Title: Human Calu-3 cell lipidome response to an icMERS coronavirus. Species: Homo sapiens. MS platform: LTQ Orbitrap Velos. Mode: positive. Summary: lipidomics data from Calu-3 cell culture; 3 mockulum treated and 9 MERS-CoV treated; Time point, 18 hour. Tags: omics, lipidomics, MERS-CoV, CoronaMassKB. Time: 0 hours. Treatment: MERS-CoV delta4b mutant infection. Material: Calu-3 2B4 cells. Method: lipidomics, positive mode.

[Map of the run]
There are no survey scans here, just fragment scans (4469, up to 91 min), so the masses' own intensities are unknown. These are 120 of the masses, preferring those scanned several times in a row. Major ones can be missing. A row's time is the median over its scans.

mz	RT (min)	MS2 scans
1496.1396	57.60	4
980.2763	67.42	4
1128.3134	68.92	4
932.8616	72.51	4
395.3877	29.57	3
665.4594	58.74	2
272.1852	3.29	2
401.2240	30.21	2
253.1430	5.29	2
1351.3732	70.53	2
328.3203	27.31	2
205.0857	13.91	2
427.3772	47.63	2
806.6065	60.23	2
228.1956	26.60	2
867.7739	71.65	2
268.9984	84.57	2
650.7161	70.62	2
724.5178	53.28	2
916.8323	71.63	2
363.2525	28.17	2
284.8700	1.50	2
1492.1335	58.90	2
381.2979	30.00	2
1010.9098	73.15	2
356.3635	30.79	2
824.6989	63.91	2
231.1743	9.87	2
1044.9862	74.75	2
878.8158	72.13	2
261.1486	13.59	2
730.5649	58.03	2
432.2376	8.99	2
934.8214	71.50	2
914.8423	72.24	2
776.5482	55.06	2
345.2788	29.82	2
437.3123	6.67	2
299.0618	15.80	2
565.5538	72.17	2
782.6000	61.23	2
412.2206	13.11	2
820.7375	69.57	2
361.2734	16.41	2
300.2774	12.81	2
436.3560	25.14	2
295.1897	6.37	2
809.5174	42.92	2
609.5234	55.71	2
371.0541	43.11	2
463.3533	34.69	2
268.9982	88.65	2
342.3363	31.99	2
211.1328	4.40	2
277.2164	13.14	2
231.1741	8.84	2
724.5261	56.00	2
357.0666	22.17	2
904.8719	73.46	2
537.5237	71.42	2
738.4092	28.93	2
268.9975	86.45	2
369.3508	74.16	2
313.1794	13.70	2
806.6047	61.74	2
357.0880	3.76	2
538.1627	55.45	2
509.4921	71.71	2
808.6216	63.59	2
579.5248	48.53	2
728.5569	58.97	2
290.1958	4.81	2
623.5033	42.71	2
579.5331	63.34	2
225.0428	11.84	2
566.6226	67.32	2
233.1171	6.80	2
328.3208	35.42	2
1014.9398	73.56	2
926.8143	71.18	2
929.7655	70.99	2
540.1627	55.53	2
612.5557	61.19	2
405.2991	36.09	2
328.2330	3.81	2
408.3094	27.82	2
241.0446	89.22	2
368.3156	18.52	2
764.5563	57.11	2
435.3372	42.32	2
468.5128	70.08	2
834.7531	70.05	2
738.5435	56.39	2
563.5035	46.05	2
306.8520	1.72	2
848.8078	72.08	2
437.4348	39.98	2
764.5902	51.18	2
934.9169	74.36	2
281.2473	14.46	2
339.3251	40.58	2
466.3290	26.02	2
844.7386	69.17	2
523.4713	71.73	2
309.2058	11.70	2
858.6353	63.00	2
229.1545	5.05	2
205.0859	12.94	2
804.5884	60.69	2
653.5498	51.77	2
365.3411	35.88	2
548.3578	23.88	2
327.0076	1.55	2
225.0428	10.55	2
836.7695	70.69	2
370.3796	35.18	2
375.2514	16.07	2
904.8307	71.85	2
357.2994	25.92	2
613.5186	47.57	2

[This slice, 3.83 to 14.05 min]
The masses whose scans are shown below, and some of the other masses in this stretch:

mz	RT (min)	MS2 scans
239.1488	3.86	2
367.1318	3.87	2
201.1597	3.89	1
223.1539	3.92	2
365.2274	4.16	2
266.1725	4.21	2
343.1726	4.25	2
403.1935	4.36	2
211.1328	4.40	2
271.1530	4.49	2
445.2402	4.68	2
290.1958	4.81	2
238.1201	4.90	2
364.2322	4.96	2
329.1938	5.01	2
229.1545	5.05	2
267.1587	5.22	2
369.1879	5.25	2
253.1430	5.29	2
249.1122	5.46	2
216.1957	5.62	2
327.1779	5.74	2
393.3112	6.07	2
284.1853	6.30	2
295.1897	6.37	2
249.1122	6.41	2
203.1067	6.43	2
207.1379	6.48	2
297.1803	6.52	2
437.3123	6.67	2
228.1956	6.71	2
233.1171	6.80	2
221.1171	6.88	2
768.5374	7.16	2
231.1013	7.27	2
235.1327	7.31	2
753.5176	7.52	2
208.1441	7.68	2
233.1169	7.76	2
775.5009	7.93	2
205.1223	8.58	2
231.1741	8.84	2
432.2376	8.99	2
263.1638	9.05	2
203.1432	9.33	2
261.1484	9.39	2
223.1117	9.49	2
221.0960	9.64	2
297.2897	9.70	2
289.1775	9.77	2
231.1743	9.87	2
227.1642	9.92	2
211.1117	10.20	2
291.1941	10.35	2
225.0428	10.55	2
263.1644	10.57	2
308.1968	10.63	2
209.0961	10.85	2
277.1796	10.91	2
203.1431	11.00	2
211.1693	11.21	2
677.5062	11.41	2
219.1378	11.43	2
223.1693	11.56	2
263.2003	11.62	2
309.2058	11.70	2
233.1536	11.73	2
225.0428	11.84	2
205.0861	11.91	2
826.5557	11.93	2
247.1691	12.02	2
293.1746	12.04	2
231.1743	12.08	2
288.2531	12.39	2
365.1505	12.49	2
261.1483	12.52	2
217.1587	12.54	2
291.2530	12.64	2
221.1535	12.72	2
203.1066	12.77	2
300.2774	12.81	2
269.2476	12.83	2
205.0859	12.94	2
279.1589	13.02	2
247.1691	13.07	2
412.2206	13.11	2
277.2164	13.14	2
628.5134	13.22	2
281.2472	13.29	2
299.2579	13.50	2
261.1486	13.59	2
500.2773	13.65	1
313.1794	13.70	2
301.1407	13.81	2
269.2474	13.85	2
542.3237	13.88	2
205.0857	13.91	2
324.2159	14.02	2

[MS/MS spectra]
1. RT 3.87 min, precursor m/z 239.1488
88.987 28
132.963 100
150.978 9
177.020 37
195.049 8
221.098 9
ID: The ion is C10H23O6+. A better scan would help confirm this. Much of the strong signal is not assigned to this ion.

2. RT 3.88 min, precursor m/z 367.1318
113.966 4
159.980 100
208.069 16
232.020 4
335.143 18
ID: The ion is C17H23N2O5S+. A better scan would help confirm this. Much of the strong signal is not assigned to this ion.

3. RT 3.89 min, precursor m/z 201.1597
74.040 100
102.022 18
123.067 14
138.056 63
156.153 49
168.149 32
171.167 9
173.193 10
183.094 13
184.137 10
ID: Formula: undetermined. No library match.

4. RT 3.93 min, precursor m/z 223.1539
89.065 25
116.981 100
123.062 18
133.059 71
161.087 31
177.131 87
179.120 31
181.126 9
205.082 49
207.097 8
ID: The ion is C10H23O5+. A better scan would help confirm this. Much of the strong signal is not assigned to this ion.

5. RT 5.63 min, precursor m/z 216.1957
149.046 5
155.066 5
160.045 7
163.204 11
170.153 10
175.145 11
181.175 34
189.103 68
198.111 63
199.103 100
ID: Tentative composition C12H26NO2+. Much of the strong signal is not assigned to this ion.

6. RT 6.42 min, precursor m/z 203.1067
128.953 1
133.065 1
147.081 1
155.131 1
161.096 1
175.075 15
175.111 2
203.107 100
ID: Tentative composition C13H15O2+. Another ion of the same compound would help confirm this. (p = 0.64).
Peaks:
m/z 203.107 precursor
m/z 175.111 C12H15O+ (loss of CO)
m/z 175.075 C11H11O2+ (loss of C2H4)
m/z 161.096 C11H13O+ (loss of C2H2O)
m/z 147.081 C10H11O+ (loss of C3H4O)
m/z 133.065 C9H9O+ (loss of C4H6O)

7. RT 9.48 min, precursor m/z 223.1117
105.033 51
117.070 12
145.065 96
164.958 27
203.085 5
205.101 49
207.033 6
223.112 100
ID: The ion is C16H15O+. (p = 1.00).
Peaks:
m/z 223.112 precursor
m/z 205.101 C16H13+ (loss of H2O)
m/z 145.065 C10H9O+ (loss of C6H6)
m/z 117.070 C9H9+ (loss of C7H6O)
m/z 105.033 C7H5O+ (loss of C9H10)

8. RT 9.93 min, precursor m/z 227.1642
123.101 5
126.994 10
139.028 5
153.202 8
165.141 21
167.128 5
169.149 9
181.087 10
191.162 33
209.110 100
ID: The ion is C13H23O3+. A better scan would help confirm this. Much of the strong signal is not assigned to this ion.

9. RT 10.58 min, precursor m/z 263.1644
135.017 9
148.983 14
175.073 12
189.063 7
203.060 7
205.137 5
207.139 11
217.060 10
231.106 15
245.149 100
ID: The ion is C16H23O3+. A better scan would help confirm this. Much of the strong signal is not assigned to this ion.

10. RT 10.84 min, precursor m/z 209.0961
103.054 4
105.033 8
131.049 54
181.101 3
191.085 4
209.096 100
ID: C15H13O+; most likely C15H12O as [M+H]+. No structure assigned. (p = 0.92).
Ranked candidates for C15H12O [M+H]+:
Chalcone, O=C(C=Cc1ccccc1)c1ccccc1 0.09
3,3-diphenylprop-1-en-1-one, O=C=CC(c1ccccc1)c1ccccc1 0.08
none of these 0.83
Peaks:
m/z 209.096 precursor
m/z 191.085 C15H11+ (loss of H2O)
m/z 181.101 C14H13+ (loss of CO)
m/z 131.049 C9H7O+ (loss of C6H6)
m/z 105.033 C7H5O+ (loss of C8H8)
m/z 103.054 C8H7+ (loss of C7H6O)

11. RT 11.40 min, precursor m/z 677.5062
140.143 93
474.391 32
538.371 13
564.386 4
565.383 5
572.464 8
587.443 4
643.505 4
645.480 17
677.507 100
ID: Mass differences fit CH4O to 645.480. Small ions: 140.143 C9H18N+. Tentative formulas, best first: C37H70N2NaO7+ 0.20. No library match.

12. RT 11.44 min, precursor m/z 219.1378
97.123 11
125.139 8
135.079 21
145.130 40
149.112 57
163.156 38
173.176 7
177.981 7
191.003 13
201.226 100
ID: The ion is C14H19O2+. A better scan would help confirm this. Much of the strong signal is not assigned to this ion.

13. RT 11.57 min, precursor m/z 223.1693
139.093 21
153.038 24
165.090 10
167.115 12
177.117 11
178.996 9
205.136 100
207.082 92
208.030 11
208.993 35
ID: The ion is C14H23O2+. A better scan would help confirm this. Much of the strong signal is not assigned to this ion.

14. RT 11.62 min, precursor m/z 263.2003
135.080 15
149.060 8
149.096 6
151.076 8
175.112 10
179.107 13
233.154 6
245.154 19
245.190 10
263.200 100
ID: Tentative composition C17H27O2+. (p = 0.89).
Peaks:
m/z 263.200 precursor
m/z 245.190 C17H25O+ (loss of H2O)
m/z 233.154 C15H21O2+ (loss of C2H6)
m/z 179.107 C11H15O2+ (loss of C6H12)
m/z 175.112 C12H15O+ (loss of C5H12O)
m/z 151.076 C9H11O2+ (loss of C8H16)
m/z 149.096 C10H13O+ (loss of C7H14O)
m/z 149.060 C9H9O2+ (loss of C8H18)
m/z 135.080 C9H11O+ (loss of C8H16O)

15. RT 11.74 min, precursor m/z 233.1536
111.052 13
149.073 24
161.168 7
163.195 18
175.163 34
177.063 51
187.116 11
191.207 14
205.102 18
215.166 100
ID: The ion is C15H21O2+. A better scan would help confirm this. Much of the strong signal is not assigned to this ion.

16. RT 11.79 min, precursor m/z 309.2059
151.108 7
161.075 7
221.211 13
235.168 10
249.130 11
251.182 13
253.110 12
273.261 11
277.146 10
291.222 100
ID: The ion is C18H29O4+. A better scan would help confirm this. Much of the strong signal is not assigned to this ion.

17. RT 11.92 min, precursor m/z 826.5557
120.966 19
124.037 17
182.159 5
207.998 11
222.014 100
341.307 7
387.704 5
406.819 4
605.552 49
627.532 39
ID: Tentative composition C43H82NNaO10P+. (p = 0.66).
Ranked candidates for C43H82NO10P [M+Na]+:
CCCCCCCCC=CCCCCCCCC(=O)OC(COC(=O)CCCCCCCCCCCCCCCCC)COP(=O)(O)OCCNCC(=O)O 0.07
PT(18:0/18:1(9Z)), CCCCCCCCC=CCCCCCCCC(=O)OC(COC(=O)CCCCCCCCCCCCCCCCC)COP(=O)(O)OC(C)C(N)C(=O)O 0.06
none of these 0.87
Peaks:
m/z 605.552 C39H73O4+
m/z 222.014 C4H10NNaO6P+
m/z 207.998 C3H8NNaO6P+
m/z 124.037 C4H7NNaO2+

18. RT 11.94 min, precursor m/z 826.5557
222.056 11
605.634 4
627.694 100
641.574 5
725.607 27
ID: The ion is C43H82NNaO10P+. Another ion of the same compound would help confirm this. Much of the strong signal is not assigned to this ion.

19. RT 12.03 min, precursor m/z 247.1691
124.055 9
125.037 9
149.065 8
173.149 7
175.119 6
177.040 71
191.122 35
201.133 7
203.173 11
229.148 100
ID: The ion is C16H23O2+. A better scan would help confirm this. Much of the strong signal is not assigned to this ion.

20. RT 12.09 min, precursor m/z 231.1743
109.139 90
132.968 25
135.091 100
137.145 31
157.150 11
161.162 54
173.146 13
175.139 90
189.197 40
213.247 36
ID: The ion is C16H23O+. A better scan would help confirm this. Much of the strong signal is not assigned to this ion.

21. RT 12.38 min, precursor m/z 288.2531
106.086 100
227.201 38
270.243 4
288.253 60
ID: [M+H]+ of C16H33NO3; probably Lauryl diethanolamide, CCCCCCCCCCCC(=O)N(CCO)CCO or a near isomer. (p = 0.83). Class: Fatty Acyls.
Ranked candidates for C16H33NO3 [M+H]+:
Lauryl diethanolamide, CCCCCCCCCCCC(=O)N(CCO)CCO 0.43
none of these 0.57
Peaks:
m/z 288.253 precursor
m/z 270.243 C16H32NO2+ (loss of H2O)
m/z 227.201 C14H27O2+ (loss of C2H7NO)
m/z 106.086 C4H12NO2+ (loss of C12H22O)

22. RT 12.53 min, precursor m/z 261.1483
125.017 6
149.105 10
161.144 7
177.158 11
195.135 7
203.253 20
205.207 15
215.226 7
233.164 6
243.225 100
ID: The ion is C16H21O3+. A better scan would help confirm this. Much of the strong signal is not assigned to this ion.

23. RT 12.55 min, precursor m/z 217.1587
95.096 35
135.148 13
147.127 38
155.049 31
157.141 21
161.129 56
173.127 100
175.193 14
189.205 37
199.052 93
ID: The ion is C15H21O+. A better scan would help confirm this. Much of the strong signal is not assigned to this ion.

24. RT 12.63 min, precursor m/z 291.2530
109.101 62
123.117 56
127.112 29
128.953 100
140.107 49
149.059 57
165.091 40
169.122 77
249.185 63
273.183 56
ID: Formula: undetermined. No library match.

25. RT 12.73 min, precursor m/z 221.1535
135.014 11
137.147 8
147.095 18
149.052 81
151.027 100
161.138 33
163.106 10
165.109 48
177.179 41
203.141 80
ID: Tentative composition C14H21O2+. Much of the strong signal is not assigned to this ion.

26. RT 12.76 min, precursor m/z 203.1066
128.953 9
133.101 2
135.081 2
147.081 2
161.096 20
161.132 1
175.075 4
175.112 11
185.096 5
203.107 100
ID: The ion is C13H15O2+. (p = 0.97).
Peaks:
m/z 203.107 precursor
m/z 185.096 C13H13O+ (loss of H2O)
m/z 175.112 C12H15O+ (loss of CO)
m/z 175.075 C11H11O2+ (loss of C2H4)
m/z 161.096 C11H13O+ (loss of C2H2O)
m/z 147.081 C10H11O+ (loss of C3H4O)
m/z 135.081 C9H11O+ (loss of C4H4O)
m/z 133.101 C10H13+ (loss of C3H2O2)

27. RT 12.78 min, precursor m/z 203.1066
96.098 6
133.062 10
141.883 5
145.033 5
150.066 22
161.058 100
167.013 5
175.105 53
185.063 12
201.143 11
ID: The ion is C13H15O2+. A better scan would help confirm this.

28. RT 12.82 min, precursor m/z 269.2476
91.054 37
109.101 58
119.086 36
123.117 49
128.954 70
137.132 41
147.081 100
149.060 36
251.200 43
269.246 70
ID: C17H33O2+; most likely C17H32O2 as [M+H]+. No structure assigned. (p = 0.84).
Peaks:
m/z 269.246 precursor
m/z 137.132 C10H17+ (loss of C7H16O2)
m/z 123.117 C9H15+ (loss of C8H18O2)
m/z 119.086 C9H11+
m/z 109.101 C8H13+ (loss of C9H20O2)
m/z 91.054 C7H7+

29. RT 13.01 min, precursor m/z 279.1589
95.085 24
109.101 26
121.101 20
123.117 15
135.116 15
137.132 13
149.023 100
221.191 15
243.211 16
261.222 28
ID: C16H23O4+; most likely C16H22O4 as [M+H]+. No structure assigned. (p = 0.95). Class: Benzene and substituted derivatives.
Peaks:
m/z 149.023 C8H5O3+ (loss of C8H18O)
m/z 137.132 C10H17+ (loss of C6H6O4)
m/z 135.116 C10H15+ (loss of C6H8O4)
m/z 123.117 C9H15+ (loss of C7H8O4)
m/z 121.101 C9H13+ (loss of C7H10O4)
m/z 109.101 C8H13+ (loss of C8H10O4)
m/z 95.085 C7H11+ (loss of C9H12O4)

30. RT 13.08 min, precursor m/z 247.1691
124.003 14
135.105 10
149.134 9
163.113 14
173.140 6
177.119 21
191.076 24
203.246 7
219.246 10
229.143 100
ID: The ion is C16H23O2+. A better scan would help confirm this. Much of the strong signal is not assigned to this ion.

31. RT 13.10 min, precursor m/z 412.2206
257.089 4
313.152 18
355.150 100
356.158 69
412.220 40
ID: Tentative composition C21H31N3NaO4+. Another ion of the same compound would help confirm this. (p = 0.79).
Peaks:
m/z 412.220 precursor
m/z 356.158 C17H23N3NaO4+ (loss of C4H8)
m/z 355.150 C17H22N3NaO4+•
m/z 313.152 C16H22N2NaO3+ (loss of C5H9NO)
m/z 257.089 C12H14N2NaO3+ (loss of C9H17NO)

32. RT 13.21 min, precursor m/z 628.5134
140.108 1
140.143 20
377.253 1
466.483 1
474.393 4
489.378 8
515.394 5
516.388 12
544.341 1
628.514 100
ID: Tentative formulas, best first: C36H70NO7+ 0.77. Under C36H70NO7+: peaks explained: 516.388 C28H54NO7+, 515.394 C29H55O7+, 489.378 C27H53O7+, 377.253 C19H37O7+, 140.143 C9H18N+, 140.108 C8H14NO+. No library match.

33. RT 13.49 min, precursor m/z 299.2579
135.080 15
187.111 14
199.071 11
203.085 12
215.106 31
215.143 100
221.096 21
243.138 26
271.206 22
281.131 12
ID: Tentative composition C18H35O3+. A better scan would help confirm this.

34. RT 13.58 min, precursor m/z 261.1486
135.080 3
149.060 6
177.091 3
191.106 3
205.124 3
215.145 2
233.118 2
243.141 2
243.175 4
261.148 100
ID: Tentative composition C16H21O3+. Another ion of the same compound would help confirm this.

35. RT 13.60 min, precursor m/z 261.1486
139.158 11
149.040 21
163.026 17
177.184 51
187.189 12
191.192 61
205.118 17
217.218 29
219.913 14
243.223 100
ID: The ion is C16H21O3+. A better scan would help confirm this. Much of the strong signal is not assigned to this ion.

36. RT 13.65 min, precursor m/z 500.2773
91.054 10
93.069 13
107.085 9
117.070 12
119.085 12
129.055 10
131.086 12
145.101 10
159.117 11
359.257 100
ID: Fragments are those of a lysophosphatidylethanolamine. Mass fits LPE 20:5, C25H42NO7P, as [M+H]+.
Peaks:
m/z 359.257 C23H35O3+ (loss of C2H8NO4P)
m/z 159.117 C12H15+
m/z 145.101 C11H13+
m/z 131.086 C10H11+
m/z 129.055 C6H9O3+
m/z 119.085 C9H11+
m/z 117.070 C9H9+
m/z 107.085 C8H11+
m/z 93.069 C7H9+
m/z 91.054 C7H7+

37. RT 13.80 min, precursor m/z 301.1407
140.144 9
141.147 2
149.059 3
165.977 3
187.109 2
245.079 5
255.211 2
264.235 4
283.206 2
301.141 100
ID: Tentative composition C16H22NaO4+.

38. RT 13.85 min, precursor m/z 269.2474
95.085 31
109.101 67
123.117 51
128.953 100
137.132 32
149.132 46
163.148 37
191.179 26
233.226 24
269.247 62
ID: C17H33O2+; most likely C17H32O2 as [M+H]+. No structure assigned. (p = 0.80).
Peaks:
m/z 269.247 precursor
m/z 233.226 C17H29+ (loss of 2 H2O)
m/z 191.179 C14H23+
m/z 137.132 C10H17+ (loss of C7H16O2)
m/z 123.117 C9H15+ (loss of C8H18O2)
m/z 109.101 C8H13+ (loss of C9H20O2)
m/z 95.085 C7H11+ (loss of C10H22O2)

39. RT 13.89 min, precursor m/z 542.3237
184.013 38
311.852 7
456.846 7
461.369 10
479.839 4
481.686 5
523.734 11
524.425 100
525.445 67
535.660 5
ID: The ion is C28H49NO7P+. A better scan would help confirm this. Much of the strong signal is not assigned to this ion.

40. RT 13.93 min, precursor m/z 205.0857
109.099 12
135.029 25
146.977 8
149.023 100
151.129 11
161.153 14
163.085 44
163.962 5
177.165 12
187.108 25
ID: Tentative composition C12H13O3+. Much of the strong signal is not assigned to this ion.

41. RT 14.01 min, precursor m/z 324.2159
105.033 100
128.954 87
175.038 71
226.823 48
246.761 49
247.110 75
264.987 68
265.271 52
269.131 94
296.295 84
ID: Tentative composition C18H30NO4+. Much of the strong signal is not assigned to this ion.

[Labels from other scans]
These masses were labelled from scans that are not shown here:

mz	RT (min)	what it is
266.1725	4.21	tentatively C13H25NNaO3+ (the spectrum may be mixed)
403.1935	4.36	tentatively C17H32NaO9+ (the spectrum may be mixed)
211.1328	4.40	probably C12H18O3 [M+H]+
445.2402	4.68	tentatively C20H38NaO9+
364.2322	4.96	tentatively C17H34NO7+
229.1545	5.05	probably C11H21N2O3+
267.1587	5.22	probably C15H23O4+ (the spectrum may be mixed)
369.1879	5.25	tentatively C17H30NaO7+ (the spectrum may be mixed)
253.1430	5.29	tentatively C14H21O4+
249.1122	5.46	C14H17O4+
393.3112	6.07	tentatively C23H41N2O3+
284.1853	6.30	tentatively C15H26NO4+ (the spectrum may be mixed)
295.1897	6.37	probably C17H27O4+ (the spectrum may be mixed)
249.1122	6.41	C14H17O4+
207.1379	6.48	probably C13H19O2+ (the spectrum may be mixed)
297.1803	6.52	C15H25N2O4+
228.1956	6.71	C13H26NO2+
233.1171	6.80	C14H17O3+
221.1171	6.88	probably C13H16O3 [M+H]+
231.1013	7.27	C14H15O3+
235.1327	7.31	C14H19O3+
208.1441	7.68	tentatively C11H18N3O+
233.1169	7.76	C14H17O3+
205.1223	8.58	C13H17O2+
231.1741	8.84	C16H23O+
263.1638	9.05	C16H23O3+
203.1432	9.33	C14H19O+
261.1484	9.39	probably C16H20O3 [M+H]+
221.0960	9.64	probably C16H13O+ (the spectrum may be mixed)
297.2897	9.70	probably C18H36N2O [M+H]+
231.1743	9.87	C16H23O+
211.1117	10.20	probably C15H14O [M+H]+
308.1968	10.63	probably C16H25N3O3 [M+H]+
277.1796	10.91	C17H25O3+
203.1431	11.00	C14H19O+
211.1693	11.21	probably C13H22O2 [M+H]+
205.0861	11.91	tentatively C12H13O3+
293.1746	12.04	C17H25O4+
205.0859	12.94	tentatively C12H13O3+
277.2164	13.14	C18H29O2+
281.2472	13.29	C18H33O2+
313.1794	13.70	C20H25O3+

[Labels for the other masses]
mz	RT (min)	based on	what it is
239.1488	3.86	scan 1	probably C10H23O6+ (the spectrum may be mixed)
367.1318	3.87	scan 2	probably C17H23N2O5S+ (the spectrum may be mixed)
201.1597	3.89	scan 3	unknown
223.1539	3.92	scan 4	probably C10H23O5+ (the spectrum may be mixed)
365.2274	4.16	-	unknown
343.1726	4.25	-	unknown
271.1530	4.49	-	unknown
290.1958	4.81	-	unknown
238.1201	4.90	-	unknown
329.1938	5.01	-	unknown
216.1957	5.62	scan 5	tentatively C12H26NO2+ (the spectrum may be mixed)
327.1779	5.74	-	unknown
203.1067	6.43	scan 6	tentatively C13H15O2+
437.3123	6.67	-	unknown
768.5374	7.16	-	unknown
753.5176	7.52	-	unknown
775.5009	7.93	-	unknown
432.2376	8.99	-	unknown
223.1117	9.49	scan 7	C16H15O+
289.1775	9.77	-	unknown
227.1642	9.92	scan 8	probably C13H23O3+ (the spectrum may be mixed)
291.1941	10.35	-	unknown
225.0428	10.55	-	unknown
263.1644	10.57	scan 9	probably C16H23O3+ (the spectrum may be mixed)
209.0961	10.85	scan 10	probably C15H12O [M+H]+
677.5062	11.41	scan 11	unknown
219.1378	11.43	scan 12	probably C14H19O2+ (the spectrum may be mixed)
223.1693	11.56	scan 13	probably C14H23O2+ (the spectrum may be mixed)
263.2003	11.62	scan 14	tentatively C17H27O2+
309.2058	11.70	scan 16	probably C18H29O4+ (the spectrum may be mixed)
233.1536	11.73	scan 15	probably C15H21O2+ (the spectrum may be mixed)
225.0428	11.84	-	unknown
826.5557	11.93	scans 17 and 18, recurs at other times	tentatively C43H82NNaO10P+ (perhaps background, or a peak's tail)
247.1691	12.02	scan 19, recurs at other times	probably C16H23O2+ (the spectrum may be mixed) (perhaps background, or a peak's tail)
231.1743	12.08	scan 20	probably C16H23O+ (the spectrum may be mixed)
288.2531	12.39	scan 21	likely Lauryl diethanolamide or an isomer, C16H33NO3 [M+H]+, usually a lab contaminant
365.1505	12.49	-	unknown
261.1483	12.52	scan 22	probably C16H21O3+ (the spectrum may be mixed)
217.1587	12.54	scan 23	probably C15H21O+ (the spectrum may be mixed)
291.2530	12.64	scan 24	unknown
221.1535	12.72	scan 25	tentatively C14H21O2+ (the spectrum may be mixed)
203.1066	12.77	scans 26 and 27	C13H15O2+
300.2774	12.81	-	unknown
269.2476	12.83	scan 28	probably C17H32O2 [M+H]+
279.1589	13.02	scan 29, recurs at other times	probably C16H22O4 [M+H]+ (perhaps background, or a peak's tail)
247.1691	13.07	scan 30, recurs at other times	probably C16H23O2+ (the spectrum may be mixed) (perhaps background, or a peak's tail)
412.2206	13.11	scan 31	tentatively C21H31N3NaO4+
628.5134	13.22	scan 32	unknown
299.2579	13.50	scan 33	tentatively C18H35O3+
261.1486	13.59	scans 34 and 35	tentatively C16H21O3+
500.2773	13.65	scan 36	LPE 20:5, C25H42NO7P [M+H]+
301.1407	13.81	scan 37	tentatively C16H22NaO4+
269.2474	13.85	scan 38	probably C17H32O2 [M+H]+
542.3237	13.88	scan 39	probably C28H49NO7P+ (the spectrum may be mixed)
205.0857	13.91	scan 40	tentatively C12H13O3+ (the spectrum may be mixed)
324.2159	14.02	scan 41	tentatively C18H30NO4+ (the spectrum may be mixed)